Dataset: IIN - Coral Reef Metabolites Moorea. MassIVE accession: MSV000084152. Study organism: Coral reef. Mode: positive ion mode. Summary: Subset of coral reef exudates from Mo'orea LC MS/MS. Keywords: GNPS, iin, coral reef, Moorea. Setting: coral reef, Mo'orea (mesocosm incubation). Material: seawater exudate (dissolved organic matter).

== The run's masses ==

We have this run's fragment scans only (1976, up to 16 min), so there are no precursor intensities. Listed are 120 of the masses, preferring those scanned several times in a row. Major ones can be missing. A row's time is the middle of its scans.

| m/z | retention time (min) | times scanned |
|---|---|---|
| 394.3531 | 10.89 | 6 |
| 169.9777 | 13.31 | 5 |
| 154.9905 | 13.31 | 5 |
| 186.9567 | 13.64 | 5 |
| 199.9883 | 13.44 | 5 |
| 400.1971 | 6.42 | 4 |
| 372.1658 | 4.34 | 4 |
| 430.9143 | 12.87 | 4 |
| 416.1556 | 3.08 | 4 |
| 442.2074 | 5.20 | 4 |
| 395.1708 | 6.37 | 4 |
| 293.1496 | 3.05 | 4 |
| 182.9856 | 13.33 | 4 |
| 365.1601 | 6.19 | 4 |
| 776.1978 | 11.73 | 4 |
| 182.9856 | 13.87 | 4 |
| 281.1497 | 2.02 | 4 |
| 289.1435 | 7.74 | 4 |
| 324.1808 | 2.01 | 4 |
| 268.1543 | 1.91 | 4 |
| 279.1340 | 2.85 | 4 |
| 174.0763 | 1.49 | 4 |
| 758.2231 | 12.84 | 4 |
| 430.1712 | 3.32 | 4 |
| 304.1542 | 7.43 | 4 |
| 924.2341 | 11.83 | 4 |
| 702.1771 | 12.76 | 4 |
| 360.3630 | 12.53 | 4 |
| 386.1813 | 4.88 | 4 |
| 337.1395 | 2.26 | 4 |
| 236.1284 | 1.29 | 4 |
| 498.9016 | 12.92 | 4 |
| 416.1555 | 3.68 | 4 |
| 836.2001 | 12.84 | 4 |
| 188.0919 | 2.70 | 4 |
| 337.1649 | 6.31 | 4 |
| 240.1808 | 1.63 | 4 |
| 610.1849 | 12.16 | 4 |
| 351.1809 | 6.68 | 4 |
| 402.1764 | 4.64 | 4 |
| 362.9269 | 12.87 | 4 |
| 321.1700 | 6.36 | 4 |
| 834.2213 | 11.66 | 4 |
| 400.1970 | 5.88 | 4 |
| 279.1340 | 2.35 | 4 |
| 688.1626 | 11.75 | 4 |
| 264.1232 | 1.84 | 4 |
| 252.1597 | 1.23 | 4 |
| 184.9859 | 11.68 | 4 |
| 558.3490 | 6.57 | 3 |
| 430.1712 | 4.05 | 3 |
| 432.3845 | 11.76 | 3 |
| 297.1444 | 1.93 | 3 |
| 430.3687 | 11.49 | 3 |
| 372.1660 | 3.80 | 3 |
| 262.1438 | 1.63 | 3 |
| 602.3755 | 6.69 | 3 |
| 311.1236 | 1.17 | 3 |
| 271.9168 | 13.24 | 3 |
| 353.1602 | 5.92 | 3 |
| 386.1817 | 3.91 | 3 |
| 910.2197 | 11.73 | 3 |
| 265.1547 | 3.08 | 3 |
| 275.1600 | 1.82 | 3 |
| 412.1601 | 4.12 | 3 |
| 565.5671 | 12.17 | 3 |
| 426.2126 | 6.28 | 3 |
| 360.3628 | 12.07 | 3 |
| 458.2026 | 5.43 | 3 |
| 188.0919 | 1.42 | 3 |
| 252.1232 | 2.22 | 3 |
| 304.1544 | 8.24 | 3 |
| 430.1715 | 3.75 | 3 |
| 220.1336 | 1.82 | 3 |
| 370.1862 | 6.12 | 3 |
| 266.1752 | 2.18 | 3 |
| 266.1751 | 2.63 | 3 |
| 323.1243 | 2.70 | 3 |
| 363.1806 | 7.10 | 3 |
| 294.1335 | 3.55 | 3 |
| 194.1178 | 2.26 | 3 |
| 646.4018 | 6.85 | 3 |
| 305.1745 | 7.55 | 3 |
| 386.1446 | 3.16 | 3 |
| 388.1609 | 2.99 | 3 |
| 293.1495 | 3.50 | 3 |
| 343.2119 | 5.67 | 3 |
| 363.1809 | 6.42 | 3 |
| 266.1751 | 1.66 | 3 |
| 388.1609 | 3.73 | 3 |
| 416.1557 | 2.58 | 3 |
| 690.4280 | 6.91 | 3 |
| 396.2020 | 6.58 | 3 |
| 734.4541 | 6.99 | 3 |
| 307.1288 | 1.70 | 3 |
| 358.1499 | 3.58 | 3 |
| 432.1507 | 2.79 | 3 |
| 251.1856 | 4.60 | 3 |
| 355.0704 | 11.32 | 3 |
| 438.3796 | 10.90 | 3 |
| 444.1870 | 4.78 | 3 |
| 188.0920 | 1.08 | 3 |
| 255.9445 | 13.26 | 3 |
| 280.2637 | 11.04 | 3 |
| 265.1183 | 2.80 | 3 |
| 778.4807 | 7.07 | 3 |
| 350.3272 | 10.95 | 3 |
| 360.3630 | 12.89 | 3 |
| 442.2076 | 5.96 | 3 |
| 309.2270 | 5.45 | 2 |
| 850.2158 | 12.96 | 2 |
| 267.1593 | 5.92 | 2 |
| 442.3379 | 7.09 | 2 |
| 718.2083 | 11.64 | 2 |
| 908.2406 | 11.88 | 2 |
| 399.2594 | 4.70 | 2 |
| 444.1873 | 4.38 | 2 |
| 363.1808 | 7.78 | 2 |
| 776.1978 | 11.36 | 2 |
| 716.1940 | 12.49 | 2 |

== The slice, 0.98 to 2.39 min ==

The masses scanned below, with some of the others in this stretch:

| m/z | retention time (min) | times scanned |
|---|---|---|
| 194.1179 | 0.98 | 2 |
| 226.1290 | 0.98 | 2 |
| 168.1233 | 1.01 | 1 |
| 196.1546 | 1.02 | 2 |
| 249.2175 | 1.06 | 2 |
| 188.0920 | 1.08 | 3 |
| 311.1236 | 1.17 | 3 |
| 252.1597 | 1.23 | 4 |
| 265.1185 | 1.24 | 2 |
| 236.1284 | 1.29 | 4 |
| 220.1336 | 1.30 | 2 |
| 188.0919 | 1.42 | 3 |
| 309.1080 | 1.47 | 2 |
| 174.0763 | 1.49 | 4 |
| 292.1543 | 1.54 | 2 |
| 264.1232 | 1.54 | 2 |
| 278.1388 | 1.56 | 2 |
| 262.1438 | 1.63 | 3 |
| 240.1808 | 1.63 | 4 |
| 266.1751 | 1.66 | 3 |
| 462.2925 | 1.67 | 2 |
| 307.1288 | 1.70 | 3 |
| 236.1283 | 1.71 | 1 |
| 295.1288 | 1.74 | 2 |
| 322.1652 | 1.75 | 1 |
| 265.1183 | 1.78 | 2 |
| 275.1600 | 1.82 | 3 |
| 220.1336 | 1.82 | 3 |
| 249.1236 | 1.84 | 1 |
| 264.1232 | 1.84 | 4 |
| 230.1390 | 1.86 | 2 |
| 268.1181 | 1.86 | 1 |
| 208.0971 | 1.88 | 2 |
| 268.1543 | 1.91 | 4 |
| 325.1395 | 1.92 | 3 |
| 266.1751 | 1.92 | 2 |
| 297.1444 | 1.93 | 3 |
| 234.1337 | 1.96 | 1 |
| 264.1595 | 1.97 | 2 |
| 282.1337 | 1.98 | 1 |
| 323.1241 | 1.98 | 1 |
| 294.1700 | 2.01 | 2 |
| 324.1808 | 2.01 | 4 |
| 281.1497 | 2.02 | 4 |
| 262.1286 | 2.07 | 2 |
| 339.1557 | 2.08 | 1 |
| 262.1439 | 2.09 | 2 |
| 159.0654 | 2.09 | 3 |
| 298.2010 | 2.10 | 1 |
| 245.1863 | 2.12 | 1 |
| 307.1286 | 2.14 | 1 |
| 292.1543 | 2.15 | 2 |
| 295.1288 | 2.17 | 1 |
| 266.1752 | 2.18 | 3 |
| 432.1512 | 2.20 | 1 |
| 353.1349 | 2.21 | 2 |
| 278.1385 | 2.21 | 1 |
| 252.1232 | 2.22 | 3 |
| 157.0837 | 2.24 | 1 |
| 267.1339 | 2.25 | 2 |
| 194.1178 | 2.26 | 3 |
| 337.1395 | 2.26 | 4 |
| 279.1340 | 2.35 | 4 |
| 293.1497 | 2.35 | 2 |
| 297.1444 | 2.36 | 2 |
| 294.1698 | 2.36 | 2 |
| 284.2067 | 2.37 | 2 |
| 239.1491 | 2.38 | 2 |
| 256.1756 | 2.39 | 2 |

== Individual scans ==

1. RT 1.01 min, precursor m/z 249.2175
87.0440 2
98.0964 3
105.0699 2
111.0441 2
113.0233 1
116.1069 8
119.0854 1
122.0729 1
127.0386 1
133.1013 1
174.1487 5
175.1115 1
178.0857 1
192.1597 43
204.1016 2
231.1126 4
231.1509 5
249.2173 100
Likely formula C12H28N2O3 ([M+H]+, ion C12H29N2O3+).
Candidates for C12H28N2O3 [M+H]+, with the chance of each: 3-[3-[3-(3-aminopropoxy)propoxy]propoxy]propan-1-amine, NCCCOCCCOCCCOCCCN (0.43); 1-[2-[2-(2-aminopropoxy)propoxy]propoxy]propan-2-amine, CC(N)COCC(C)OCC(C)OCC(C)N (0.10); none of these (0.47)
Annotated peaks: 87.0440 C4H7O2+; 98.0964 C6H12N+; 105.0699 C8H9+; 111.0441 C6H7O2+; 116.1069 C6H14NO+; 174.1487 C9H20NO2+ (C3H9NO lost); 192.1597 C9H22NO3+ (C3H7N lost); 249.2173 C12H29N2O3+ (precursor)

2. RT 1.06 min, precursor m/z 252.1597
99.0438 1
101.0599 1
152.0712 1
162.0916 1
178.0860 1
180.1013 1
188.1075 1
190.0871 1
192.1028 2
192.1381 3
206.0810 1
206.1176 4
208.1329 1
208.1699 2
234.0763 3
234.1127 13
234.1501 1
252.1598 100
Tentative composition C14H22NO3+.

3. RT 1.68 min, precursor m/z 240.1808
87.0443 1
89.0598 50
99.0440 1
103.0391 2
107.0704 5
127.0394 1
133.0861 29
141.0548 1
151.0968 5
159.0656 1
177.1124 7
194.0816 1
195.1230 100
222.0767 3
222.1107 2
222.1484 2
Likely formula C10H22O5 ([M+NH4]+, ion C10H26NO5+). Likely class: Organooxygen compounds.
Candidates for C10H22O5 [M+NH4]+, with the chance of each: 3,6,9,12-Tetraoxatetradecan-1-ol, CCOCCOCCOCCOCCO (0.43); none of these (0.57)
Annotated peaks: 89.0598 C4H9O2+; 107.0704 C4H11O3+; 151.0968 C6H15O4+ (C4H11NO lost); 177.1124 C8H17O4+; 195.1230 C8H19O5+ (C2H7N lost)

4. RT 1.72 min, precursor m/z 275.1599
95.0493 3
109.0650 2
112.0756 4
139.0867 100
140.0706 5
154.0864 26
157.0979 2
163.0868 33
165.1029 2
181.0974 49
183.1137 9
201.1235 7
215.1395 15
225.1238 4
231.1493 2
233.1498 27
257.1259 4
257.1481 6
Ion formula C12H23N2O5+; adduct and structure open.
Annotated peaks: 139.0867 C7H11N2O+; 140.0706 C7H10NO2+; 154.0864 C8H12NO2+; 163.0868 C9H11N2O+; 181.0974 C9H13N2O2+; 183.1137 C9H15N2O2+ (C3H8O3 lost); 201.1235 C9H17N2O3+ (C3H6O2 lost); 215.1395 C10H19N2O3+ (C2H4O2 lost); 225.1238 C11H17N2O3+; 233.1498 C10H21N2O4+ (C2H2O lost)

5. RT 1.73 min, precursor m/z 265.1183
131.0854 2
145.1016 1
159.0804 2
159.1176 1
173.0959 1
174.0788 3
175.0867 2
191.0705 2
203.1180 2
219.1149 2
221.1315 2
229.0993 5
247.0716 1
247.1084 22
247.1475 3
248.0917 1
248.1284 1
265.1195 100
Ion formula C13H17N2O4+; adduct and structure open.
Annotated peaks: 131.0854 C10H11+; 145.1016 C11H13+; 159.0804 C11H11O+; 173.0959 C12H13O+ (CH4N2O3 lost); 174.0788 C10H10N2O+•; 175.0867 C10H11N2O+ (C3H6O3 lost); 191.0705 C11H11O3+ (C2H6N2O lost); 203.1180 C12H15N2O+ (CH2O3 lost); 247.1084 C13H15N2O3+ (H2O lost); 248.0917 C13H14NO4+ (NH3 lost); 265.1195 C13H17N2O4+ (precursor)

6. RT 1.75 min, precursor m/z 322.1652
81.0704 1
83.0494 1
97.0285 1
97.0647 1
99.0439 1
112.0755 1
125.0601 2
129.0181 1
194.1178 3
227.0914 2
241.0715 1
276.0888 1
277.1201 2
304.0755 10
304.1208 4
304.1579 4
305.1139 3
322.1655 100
Tentative composition C17H24NO5+. This spectrum alone may not be enough to confirm it.

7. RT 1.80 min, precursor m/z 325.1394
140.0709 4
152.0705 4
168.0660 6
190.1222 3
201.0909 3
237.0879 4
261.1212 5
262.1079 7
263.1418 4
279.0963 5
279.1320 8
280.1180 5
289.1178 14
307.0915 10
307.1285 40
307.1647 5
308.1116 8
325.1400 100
Ion formula C15H21N2O6+; adduct and structure open.
Annotated peaks: 140.0709 C7H10NO2+; 152.0705 C8H10NO2+; 168.0660 C8H10NO3+; 190.1222 C12H16NO+; 201.0909 C13H13O2+; 237.0879 C11H13N2O4+ (C4H8O2 lost); 262.1079 C14H16NO4+ (CH5NO2 lost); 280.1180 C14H18NO5+ (CH3NO lost); 289.1178 C15H17N2O4+ (2 H2O lost); 307.1285 C15H19N2O5+ (H2O lost); 325.1400 C15H21N2O6+ (precursor)

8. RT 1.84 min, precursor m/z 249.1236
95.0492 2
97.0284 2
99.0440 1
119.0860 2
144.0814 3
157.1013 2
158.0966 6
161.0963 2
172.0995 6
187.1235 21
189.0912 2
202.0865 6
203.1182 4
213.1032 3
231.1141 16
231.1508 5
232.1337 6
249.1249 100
Likely formula C13H16N2O3 ([M+H]+, ion C13H17N2O3+).
Annotated peaks: 95.0492 C6H7O+; 97.0284 C5H5O2+; 99.0440 C5H7O2+; 119.0860 C9H11+; 144.0814 C10H10N+; 157.1013 C12H13+ (CH4N2O3 lost); 158.0966 C11H12N+ (C2H5NO3 lost); 161.0963 C11H13O+ (C2H4N2O2 lost); 172.0995 C11H12N2+•; 187.1235 C12H15N2+ (CH2O3 lost); 189.0912 C12H13O2+ (CH4N2O lost); 202.0865 C12H12NO2+ (CH5NO lost); 203.1182 C12H15N2O+ (CH2O2 lost); 213.1032 C13H13N2O+ (2 H2O lost); 231.1141 C13H15N2O2+ (H2O lost); 249.1249 C13H17N2O3+ (precursor)

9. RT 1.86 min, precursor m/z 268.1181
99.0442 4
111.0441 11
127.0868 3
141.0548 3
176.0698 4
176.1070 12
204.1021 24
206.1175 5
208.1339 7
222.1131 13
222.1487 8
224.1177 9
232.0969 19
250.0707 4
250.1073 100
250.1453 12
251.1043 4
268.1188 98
Likely formula C13H17NO5 ([M+H]+, ion C13H18NO5+).
Annotated peaks: 111.0441 C6H7O2+; 176.1070 C11H14NO+ (C2H4O4 lost); 204.1021 C12H14NO2+ (CH2O2 + H2O lost); 206.1175 C12H16NO2+ (CH2O3 lost); 222.1131 C12H16NO3+ (CH2O2 lost); 232.0969 C13H14NO3+ (2 H2O lost); 250.1073 C13H16NO4+ (H2O lost); 268.1188 C13H18NO5+ (precursor)

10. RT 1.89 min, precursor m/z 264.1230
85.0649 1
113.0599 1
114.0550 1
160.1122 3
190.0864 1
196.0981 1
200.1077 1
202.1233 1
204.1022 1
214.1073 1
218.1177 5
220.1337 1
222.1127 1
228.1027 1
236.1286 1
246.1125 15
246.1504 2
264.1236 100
Ion formula C14H18NO4+; adduct and structure open.
Annotated peaks: 85.0649 C5H9O+; 113.0599 C6H9O2+; 114.0550 C5H8NO2+; 160.1122 C11H14N+; 190.0864 C11H12NO2+ (C3H6O2 lost); 200.1077 C13H14NO+ (CH2O2 + H2O lost); 202.1233 C13H16NO+ (CH2O3 lost); 204.1022 C12H14NO2+ (C2H4O2 lost); 214.1073 C10H16NO4+ (C4H2 lost); 218.1177 C13H16NO2+ (CH2O2 lost); 220.1337 C13H18NO2+ (CO2 lost); 222.1127 C12H16NO3+ (C2H2O lost); 228.1027 C14H14NO2+ (2 H2O lost); 236.1286 C13H18NO3+ (CO lost); 246.1125 C14H16NO3+ (H2O lost); 264.1236 C14H18NO4+ (precursor)

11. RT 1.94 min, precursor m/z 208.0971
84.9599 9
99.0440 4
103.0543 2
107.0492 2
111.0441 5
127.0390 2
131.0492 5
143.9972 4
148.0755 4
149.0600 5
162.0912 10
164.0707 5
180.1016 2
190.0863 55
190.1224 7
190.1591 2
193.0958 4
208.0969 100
Likely formula C11H13NO3 ([M+H]+, ion C11H14NO3+).
Annotated peaks: 99.0440 C5H7O2+; 103.0543 C8H7+; 107.0492 C7H7O+; 111.0441 C6H7O2+ (C5H7NO lost); 127.0390 C6H7O3+ (C5H7N lost); 131.0492 C9H7O+ (C2H7NO2 lost); 148.0755 C9H10NO+ (C2H4O2 lost); 149.0600 C9H9O2+ (C2H5NO lost); 162.0912 C10H12NO+ (CH2O2 lost); 164.0707 C9H10NO2+ (C2H4O lost); 190.0863 C11H12NO2+ (H2O lost); 208.0969 C11H14NO3+ (precursor)

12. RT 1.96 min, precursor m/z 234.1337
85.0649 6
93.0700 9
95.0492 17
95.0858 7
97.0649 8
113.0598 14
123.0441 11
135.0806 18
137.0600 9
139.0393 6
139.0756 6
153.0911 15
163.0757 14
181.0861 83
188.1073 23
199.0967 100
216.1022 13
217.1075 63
Ion formula C10H20NO5+; adduct and structure open.
Annotated peaks: 85.0649 C5H9O+; 93.0700 C7H9+; 95.0492 C6H7O+; 95.0858 C7H11+; 97.0649 C6H9O+; 113.0598 C6H9O2+; 123.0441 C7H7O2+; 135.0806 C9H11O+; 137.0600 C8H9O2+; 139.0393 C7H7O3+; 139.0756 C8H11O2+; 153.0911 C9H13O2+; 163.0757 C10H11O2+; 181.0861 C10H13O3+ (2 H2O + NH3 lost); 199.0967 C10H15O4+ (H2O + NH3 lost); 217.1075 C10H17O5+ (NH3 lost)

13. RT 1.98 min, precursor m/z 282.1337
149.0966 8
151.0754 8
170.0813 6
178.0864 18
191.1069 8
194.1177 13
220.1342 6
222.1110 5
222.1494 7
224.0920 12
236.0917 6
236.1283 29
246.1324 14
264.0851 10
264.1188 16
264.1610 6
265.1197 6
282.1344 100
Likely formula C14H19NO5 ([M+H]+, ion C14H20NO5+).
Annotated peaks: 149.0966 C10H13O+; 151.0754 C9H11O2+; 170.0813 C8H12NO3+; 178.0864 C10H12NO2+; 191.1069 C12H15O2+ (C2H5NO3 lost); 194.1177 C11H16NO2+ (C3H4O3 lost); 220.1342 C13H18NO2+ (CH2O3 lost); 224.0920 C11H14NO4+ (C3H6O lost); 236.0917 C12H14NO4+ (C2H6O lost); 236.1283 C13H18NO3+ (CH2O2 lost); 282.1344 C14H20NO5+ (precursor)

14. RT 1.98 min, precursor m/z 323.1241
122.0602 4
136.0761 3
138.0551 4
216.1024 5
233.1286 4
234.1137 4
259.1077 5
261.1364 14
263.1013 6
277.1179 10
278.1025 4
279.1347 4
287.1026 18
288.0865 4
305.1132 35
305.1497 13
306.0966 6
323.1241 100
Ion formula C15H19N2O6+; adduct and structure open.
Annotated peaks: 122.0602 C7H8NO+; 136.0761 C8H10NO+; 138.0551 C7H8NO2+; 216.1024 C13H14NO2+; 233.1286 C13H17N2O2+ (C2H2O4 lost); 234.1137 C13H16NO3+ (C2H3NO3 lost); 259.1077 C14H15N2O3+ (CH2O2 + H2O lost); 277.1179 C14H17N2O4+ (CH2O2 lost); 278.1025 C14H16NO5+ (CH3NO lost); 279.1347 C14H19N2O4+ (CO2 lost); 287.1026 C15H15N2O4+ (2 H2O lost); 288.0865 C15H14NO5+ (H2O + NH3 lost); 305.1132 C15H17N2O5+ (H2O lost); 306.0966 C15H16NO6+ (NH3 lost); 323.1241 C15H19N2O6+ (precursor)

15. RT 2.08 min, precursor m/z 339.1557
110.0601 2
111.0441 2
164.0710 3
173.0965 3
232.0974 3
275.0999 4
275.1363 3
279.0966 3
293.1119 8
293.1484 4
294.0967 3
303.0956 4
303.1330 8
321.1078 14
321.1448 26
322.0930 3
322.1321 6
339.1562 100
Ion formula C16H23N2O6+; adduct and structure open.
Annotated peaks: 110.0601 C6H8NO+; 111.0441 C6H7O2+; 164.0710 C9H10NO2+; 173.0965 C12H13O+; 232.0974 C13H14NO3+; 279.0966 C13H15N2O5+ (C3H8O lost); 294.0967 C14H16NO6+ (C2H7N lost); 303.1330 C16H19N2O4+ (2 H2O lost); 321.1448 C16H21N2O5+ (H2O lost); 339.1562 C16H23N2O6+ (precursor)

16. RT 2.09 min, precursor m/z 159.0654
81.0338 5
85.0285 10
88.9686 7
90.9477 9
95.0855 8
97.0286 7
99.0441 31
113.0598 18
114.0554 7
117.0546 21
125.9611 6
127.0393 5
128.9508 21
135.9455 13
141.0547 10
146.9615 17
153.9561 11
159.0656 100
Ion formula C7H11O4+; adduct and structure open. May be an in-source fragment.
Annotated peaks: 81.0338 C5H5O+ (C2H6O3 lost); 85.0285 C4H5O2+ (C3H6O2 lost); 97.0286 C5H5O2+ (C2H6O2 lost); 99.0441 C5H7O2+ (C2H4O2 lost); 113.0598 C6H9O2+ (CH2O2 lost); 117.0546 C5H9O3+ (C2H2O lost); 127.0393 C6H7O3+ (CH4O lost); 141.0547 C7H9O3+ (H2O lost); 159.0656 C7H11O4+ (precursor)

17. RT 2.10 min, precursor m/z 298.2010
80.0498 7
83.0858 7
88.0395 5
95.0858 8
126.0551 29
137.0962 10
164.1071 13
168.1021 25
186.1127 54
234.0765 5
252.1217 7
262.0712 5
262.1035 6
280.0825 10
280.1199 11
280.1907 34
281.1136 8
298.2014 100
Ion formula C16H28NO4+; adduct and structure open.
Annotated peaks: 80.0498 C5H6N+; 83.0858 C6H11+; 88.0395 C3H6NO2+; 95.0858 C7H11+; 126.0551 C6H8NO2+; 137.0962 C9H13O+; 164.1071 C10H14NO+; 168.1021 C9H14NO2+; 186.1127 C9H16NO3+; 280.1907 C16H26NO3+ (H2O lost); 298.2014 C16H28NO4+ (precursor)

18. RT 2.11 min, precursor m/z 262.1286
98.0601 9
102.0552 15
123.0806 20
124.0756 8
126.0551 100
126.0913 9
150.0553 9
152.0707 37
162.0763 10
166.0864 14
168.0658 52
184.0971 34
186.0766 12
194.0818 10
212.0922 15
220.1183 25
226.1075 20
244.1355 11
Ion formula C11H20NO6+; adduct and structure open.
Annotated peaks: 98.0601 C5H8NO+; 102.0552 C4H8NO2+; 123.0806 C8H11O+; 124.0756 C7H10NO+; 126.0551 C6H8NO2+; 126.0913 C7H12NO+; 150.0553 C8H8NO2+; 152.0707 C8H10NO2+; 162.0763 C6H12NO4+; 166.0864 C9H12NO2+; 168.0658 C8H10NO3+; 184.0971 C9H14NO3+ (C2H6O3 lost); 186.0766 C8H12NO4+ (C3H8O2 lost); 194.0818 C10H12NO3+; 212.0922 C10H14NO4+; 220.1183 C9H18NO5+ (C2H2O lost); 226.1075 C11H16NO4+ (2 H2O lost)

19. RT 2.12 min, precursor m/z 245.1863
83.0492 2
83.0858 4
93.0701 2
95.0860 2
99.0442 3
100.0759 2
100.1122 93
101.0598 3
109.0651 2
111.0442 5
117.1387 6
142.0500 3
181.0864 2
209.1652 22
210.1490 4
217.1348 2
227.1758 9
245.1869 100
Likely formula C12H24N2O3 ([M+H]+, ion C12H25N2O3+).
Candidates for C12H24N2O3 [M+H]+, with the chance of each: 6-(6-aminohexylamino)-6-oxohexanoic acid, NCCCCCCNC(=O)CCCCC(=O)O (in silico) (0.22); none of these (0.78)
Annotated peaks: 83.0858 C6H11+; 100.1122 C6H14N+; 111.0442 C6H7O2+; 117.1387 C6H17N2+; 209.1652 C12H21N2O+ (2 H2O lost); 210.1490 C12H20NO2+ (H2O + NH3 lost); 227.1758 C12H23N2O2+ (H2O lost); 245.1869 C12H25N2O3+ (precursor)

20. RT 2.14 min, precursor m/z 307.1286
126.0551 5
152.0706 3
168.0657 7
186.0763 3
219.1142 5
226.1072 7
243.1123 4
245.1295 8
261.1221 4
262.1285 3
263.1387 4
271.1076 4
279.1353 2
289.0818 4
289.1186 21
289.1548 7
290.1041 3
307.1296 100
Tentative composition C15H19N2O5+. May be an in-source fragment.
Annotated peaks: 126.0551 C6H8NO2+; 152.0706 C8H10NO2+; 168.0657 C8H10NO3+; 186.0763 C8H12NO4+; 226.1072 C11H16NO4+ (C4H3NO lost); 243.1123 C14H15N2O2+ (CH2O2 + H2O lost); 245.1295 C14H17N2O2+ (CH2O3 lost); 263.1387 C14H19N2O3+ (CO2 lost); 271.1076 C15H15N2O3+ (2 H2O lost); 279.1353 C14H19N2O4+ (CO lost); 289.1186 C15H17N2O4+ (H2O lost); 307.1296 C15H19N2O5+ (precursor)

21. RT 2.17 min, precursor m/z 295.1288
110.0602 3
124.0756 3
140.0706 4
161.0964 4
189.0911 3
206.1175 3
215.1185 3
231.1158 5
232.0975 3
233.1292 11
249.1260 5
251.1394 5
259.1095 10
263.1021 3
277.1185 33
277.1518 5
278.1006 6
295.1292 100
Ion formula C14H19N2O5+; adduct and structure open.
Annotated peaks: 110.0602 C6H8NO+; 124.0756 C7H10NO+; 140.0706 C7H10NO2+; 161.0964 C11H13O+; 189.0911 C12H13O2+; 206.1175 C12H16NO2+ (C2H3NO3 lost); 215.1185 C13H15N2O+ (CH4O4 lost); 232.0975 C13H14NO3+ (CH5NO2 lost); 233.1292 C13H17N2O2+ (CH2O3 lost); 251.1394 C13H19N2O3+ (CO2 lost); 263.1021 C13H15N2O4+ (CH4O lost); 277.1185 C14H17N2O4+ (H2O lost); 295.1292 C14H19N2O5+ (precursor)

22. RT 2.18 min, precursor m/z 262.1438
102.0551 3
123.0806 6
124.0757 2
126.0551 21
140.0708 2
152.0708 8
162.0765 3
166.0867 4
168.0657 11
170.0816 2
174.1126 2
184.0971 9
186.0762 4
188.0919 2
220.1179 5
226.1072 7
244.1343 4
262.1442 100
Ion formula C15H20NO3+; adduct and structure open.
Annotated peaks: 102.0551 C4H8NO2+; 123.0806 C8H11O+; 124.0757 C7H10NO+; 126.0551 C6H8NO2+; 140.0708 C7H10NO2+; 152.0708 C8H10NO2+; 166.0867 C9H12NO2+ (C6H8O lost); 168.0657 C8H10NO3+ (C7H10 lost); 170.0816 C8H12NO3+ (C7H8 lost); 174.1126 C8H16NO3+ (C7H4 lost); 184.0971 C9H14NO3+ (C6H6 lost); 244.1343 C15H18NO2+ (H2O lost); 262.1442 C15H20NO3+ (precursor)

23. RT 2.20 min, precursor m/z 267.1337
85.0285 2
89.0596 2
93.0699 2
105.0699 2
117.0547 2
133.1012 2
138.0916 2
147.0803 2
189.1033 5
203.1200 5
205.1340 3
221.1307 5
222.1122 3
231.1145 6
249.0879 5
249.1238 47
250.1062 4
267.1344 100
Likely formula C13H18N2O4 ([M+H]+, ion C13H19N2O4+).
Annotated peaks: 85.0285 C4H5O2+; 89.0596 C4H9O2+; 93.0699 C7H9+; 105.0699 C8H9+; 117.0547 C5H9O3+; 133.1012 C10H13+; 138.0916 C8H12NO+; 147.0803 C10H11O+; 189.1033 C11H13N2O+ (C2H6O3 lost); 205.1340 C12H17N2O+ (CH2O3 lost); 222.1122 C12H16NO3+ (CH3NO lost); 249.1238 C13H17N2O3+ (H2O lost); 267.1344 C13H19N2O4+ (precursor)

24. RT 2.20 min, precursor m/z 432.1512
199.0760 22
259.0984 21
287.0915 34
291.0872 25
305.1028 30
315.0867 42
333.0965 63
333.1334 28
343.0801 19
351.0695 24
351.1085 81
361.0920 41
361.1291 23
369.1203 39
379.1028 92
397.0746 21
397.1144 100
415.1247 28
Likely formula C18H22O11 ([M+NH4]+, ion C18H26NO11+).
Annotated peaks: 199.0760 C13H11O2+; 287.0915 C16H15O5+; 291.0872 C15H15O6+; 305.1028 C16H17O6+; 315.0867 C17H15O6+; 333.0965 C17H17O7+; 343.0801 C18H15O7+; 351.1085 C17H19O8+; 361.0920 C18H17O8+; 379.1028 C18H19O9+ (2 H2O + NH3 lost); 397.1144 C18H21O10+ (H2O + NH3 lost); 415.1247 C18H23O11+ (NH3 lost)

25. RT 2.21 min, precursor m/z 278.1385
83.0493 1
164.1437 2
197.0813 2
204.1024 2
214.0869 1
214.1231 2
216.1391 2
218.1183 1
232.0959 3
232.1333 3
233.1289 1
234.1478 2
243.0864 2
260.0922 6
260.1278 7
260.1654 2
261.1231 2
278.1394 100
Ion formula C15H20NO4+; adduct and structure open.
Annotated peaks: 83.0493 C5H7O+; 164.1437 C11H18N+; 197.0813 C10H13O4+ (C5H7N lost); 204.1024 C12H14NO2+ (C3H6O2 lost); 214.0869 C13H12NO2+; 214.1231 C14H16NO+ (CH2O2 + H2O lost); 216.1391 C14H18NO+ (CH2O3 lost); 218.1183 C13H16NO2+ (C2H4O2 lost); 232.1333 C14H18NO2+ (CH2O2 lost); 260.1278 C15H18NO3+ (H2O lost); 278.1394 C15H20NO4+ (precursor)

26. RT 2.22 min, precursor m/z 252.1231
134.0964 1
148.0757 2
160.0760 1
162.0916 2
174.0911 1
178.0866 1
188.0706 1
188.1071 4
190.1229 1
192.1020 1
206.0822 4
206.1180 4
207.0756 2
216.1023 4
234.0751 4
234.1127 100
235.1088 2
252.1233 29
Likely formula C13H17NO4 ([M+H]+, ion C13H18NO4+).
Annotated peaks: 206.1180 C12H16NO2+ (CH2O2 lost); 216.1023 C13H14NO2+ (2 H2O lost); 234.1127 C13H16NO3+ (H2O lost); 252.1233 C13H18NO4+ (precursor)

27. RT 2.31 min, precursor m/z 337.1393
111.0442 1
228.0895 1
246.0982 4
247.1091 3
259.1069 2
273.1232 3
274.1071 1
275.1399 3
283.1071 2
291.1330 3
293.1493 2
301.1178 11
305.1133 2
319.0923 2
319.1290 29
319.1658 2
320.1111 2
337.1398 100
Likely formula C16H20N2O6 ([M+H]+, ion C16H21N2O6+).
Annotated peaks: 111.0442 C6H7O2+; 246.0982 C10H16NO6+ (C6H5N lost); 247.1091 C13H15N2O3+ (C3H6O3 lost); 259.1069 C14H15N2O3+ (C2H6O3 lost); 273.1232 C15H17N2O3+ (CH2O2 + H2O lost); 274.1071 C15H16NO4+ (CH5NO2 lost); 275.1399 C15H19N2O3+ (CH2O3 lost); 283.1071 C16H15N2O3+ (3 H2O lost); 291.1330 C15H19N2O4+ (CH2O2 lost); 293.1493 C15H21N2O4+ (CO2 lost); 301.1178 C16H17N2O4+ (2 H2O lost); 305.1133 C15H17N2O5+ (CH4O lost); 319.1290 C16H19N2O5+ (H2O lost); 337.1398 C16H21N2O6+ (precursor)

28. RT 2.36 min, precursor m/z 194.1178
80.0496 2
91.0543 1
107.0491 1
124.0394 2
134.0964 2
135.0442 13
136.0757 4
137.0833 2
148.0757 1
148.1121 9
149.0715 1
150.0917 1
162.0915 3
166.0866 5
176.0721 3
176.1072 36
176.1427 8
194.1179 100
Ion formula C11H16NO2+; adduct and structure open.
Annotated peaks: 80.0496 C5H6N+; 124.0394 C6H6NO2+ (C5H10 lost); 134.0964 C9H12N+ (C2H4O2 lost); 135.0442 C8H7O2+ (C3H9N lost); 136.0757 C8H10NO+ (C3H6O lost); 148.1121 C10H14N+ (CH2O2 lost); 162.0915 C10H12NO+ (CH4O lost); 166.0866 C9H12NO2+ (C2H4 lost); 176.1072 C11H14NO+ (H2O lost); 194.1179 C11H16NO2+ (precursor)

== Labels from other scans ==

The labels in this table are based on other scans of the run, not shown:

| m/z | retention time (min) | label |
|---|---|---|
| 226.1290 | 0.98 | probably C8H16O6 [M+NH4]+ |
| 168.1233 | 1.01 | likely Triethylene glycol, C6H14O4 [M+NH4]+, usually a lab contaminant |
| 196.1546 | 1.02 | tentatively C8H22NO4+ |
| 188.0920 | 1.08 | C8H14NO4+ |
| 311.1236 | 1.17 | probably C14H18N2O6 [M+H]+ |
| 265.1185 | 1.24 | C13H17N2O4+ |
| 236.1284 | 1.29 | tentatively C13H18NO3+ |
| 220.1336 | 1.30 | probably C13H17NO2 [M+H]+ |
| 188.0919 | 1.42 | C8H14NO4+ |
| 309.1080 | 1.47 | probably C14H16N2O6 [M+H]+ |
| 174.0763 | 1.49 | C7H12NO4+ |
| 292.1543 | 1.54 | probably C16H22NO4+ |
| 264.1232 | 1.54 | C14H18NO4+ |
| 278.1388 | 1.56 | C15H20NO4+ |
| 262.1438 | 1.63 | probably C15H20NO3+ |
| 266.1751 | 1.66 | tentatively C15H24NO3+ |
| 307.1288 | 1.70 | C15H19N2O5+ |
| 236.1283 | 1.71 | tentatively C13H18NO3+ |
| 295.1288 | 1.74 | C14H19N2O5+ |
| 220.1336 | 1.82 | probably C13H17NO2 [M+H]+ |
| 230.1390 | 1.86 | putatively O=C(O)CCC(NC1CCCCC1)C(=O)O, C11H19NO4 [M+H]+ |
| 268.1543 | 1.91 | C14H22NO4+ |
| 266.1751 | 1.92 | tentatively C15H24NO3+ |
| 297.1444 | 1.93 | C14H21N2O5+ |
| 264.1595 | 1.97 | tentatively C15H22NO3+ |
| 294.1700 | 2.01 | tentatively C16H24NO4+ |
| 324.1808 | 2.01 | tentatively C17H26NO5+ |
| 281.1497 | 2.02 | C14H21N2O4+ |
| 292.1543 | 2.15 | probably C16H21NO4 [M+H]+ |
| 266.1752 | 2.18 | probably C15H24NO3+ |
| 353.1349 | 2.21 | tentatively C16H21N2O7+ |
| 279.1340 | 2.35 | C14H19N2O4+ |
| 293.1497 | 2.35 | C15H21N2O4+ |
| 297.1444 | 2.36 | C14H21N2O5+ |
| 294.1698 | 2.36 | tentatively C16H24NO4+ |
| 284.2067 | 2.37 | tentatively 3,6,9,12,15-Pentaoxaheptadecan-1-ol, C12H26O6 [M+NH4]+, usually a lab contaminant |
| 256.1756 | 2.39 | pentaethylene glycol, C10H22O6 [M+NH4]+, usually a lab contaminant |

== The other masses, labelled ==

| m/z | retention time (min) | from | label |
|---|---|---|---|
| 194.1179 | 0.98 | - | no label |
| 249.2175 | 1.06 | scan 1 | probably C12H28N2O3 [M+H]+ |
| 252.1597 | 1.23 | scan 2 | tentatively C14H22NO3+ |
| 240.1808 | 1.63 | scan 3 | probably C10H22O5 [M+NH4]+ |
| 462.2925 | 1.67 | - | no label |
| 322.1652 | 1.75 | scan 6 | tentatively C17H24NO5+ |
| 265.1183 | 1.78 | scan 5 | C13H17N2O4+ |
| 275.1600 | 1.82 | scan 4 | C12H23N2O5+ |
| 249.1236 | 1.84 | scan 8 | probably C13H16N2O3 [M+H]+ |
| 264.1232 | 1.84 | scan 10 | C14H18NO4+ |
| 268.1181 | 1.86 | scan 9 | probably C13H17NO5 [M+H]+ |
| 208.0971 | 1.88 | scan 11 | probably C11H13NO3 [M+H]+ |
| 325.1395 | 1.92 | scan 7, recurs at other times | C15H21N2O6+ (perhaps background, or a peak's tail) |
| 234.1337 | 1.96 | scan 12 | C10H20NO5+ |
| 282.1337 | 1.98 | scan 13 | probably C14H19NO5 [M+H]+ |
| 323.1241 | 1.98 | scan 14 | C15H19N2O6+ |
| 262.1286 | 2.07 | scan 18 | C11H20NO6+ |
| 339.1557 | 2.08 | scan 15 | C16H23N2O6+ |
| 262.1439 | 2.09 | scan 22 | C15H20NO3+ |
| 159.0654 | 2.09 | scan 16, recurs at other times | C7H11O4+ (perhaps background, or a peak's tail) |
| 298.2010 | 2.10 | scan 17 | C16H28NO4+ |
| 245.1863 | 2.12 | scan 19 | probably C12H24N2O3 [M+H]+ |
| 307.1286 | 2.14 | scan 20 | tentatively C15H19N2O5+ |
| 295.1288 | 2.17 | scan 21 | C14H19N2O5+ |
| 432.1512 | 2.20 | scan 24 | probably C18H22O11 [M+NH4]+ |
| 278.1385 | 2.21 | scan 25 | C15H20NO4+ |
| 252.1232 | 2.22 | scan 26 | probably C13H17NO4 [M+H]+ |
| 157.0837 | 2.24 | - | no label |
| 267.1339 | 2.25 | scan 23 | probably C13H18N2O4 [M+H]+ |
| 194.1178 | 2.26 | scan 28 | C11H16NO2+ |
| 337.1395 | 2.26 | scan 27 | probably C16H20N2O6 [M+H]+ |
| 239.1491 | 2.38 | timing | probably [M+H]+ of the molecule that gives 256.1756 (pentaethylene glycol), usually a lab contaminant |

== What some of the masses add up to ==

- At 2.39 min, 2 masses probably come from one molecule, pentaethylene glycol (C10H22O6), usually a lab contaminant: 256.1756 [M+NH4]+ and 239.1491 [M+H]+.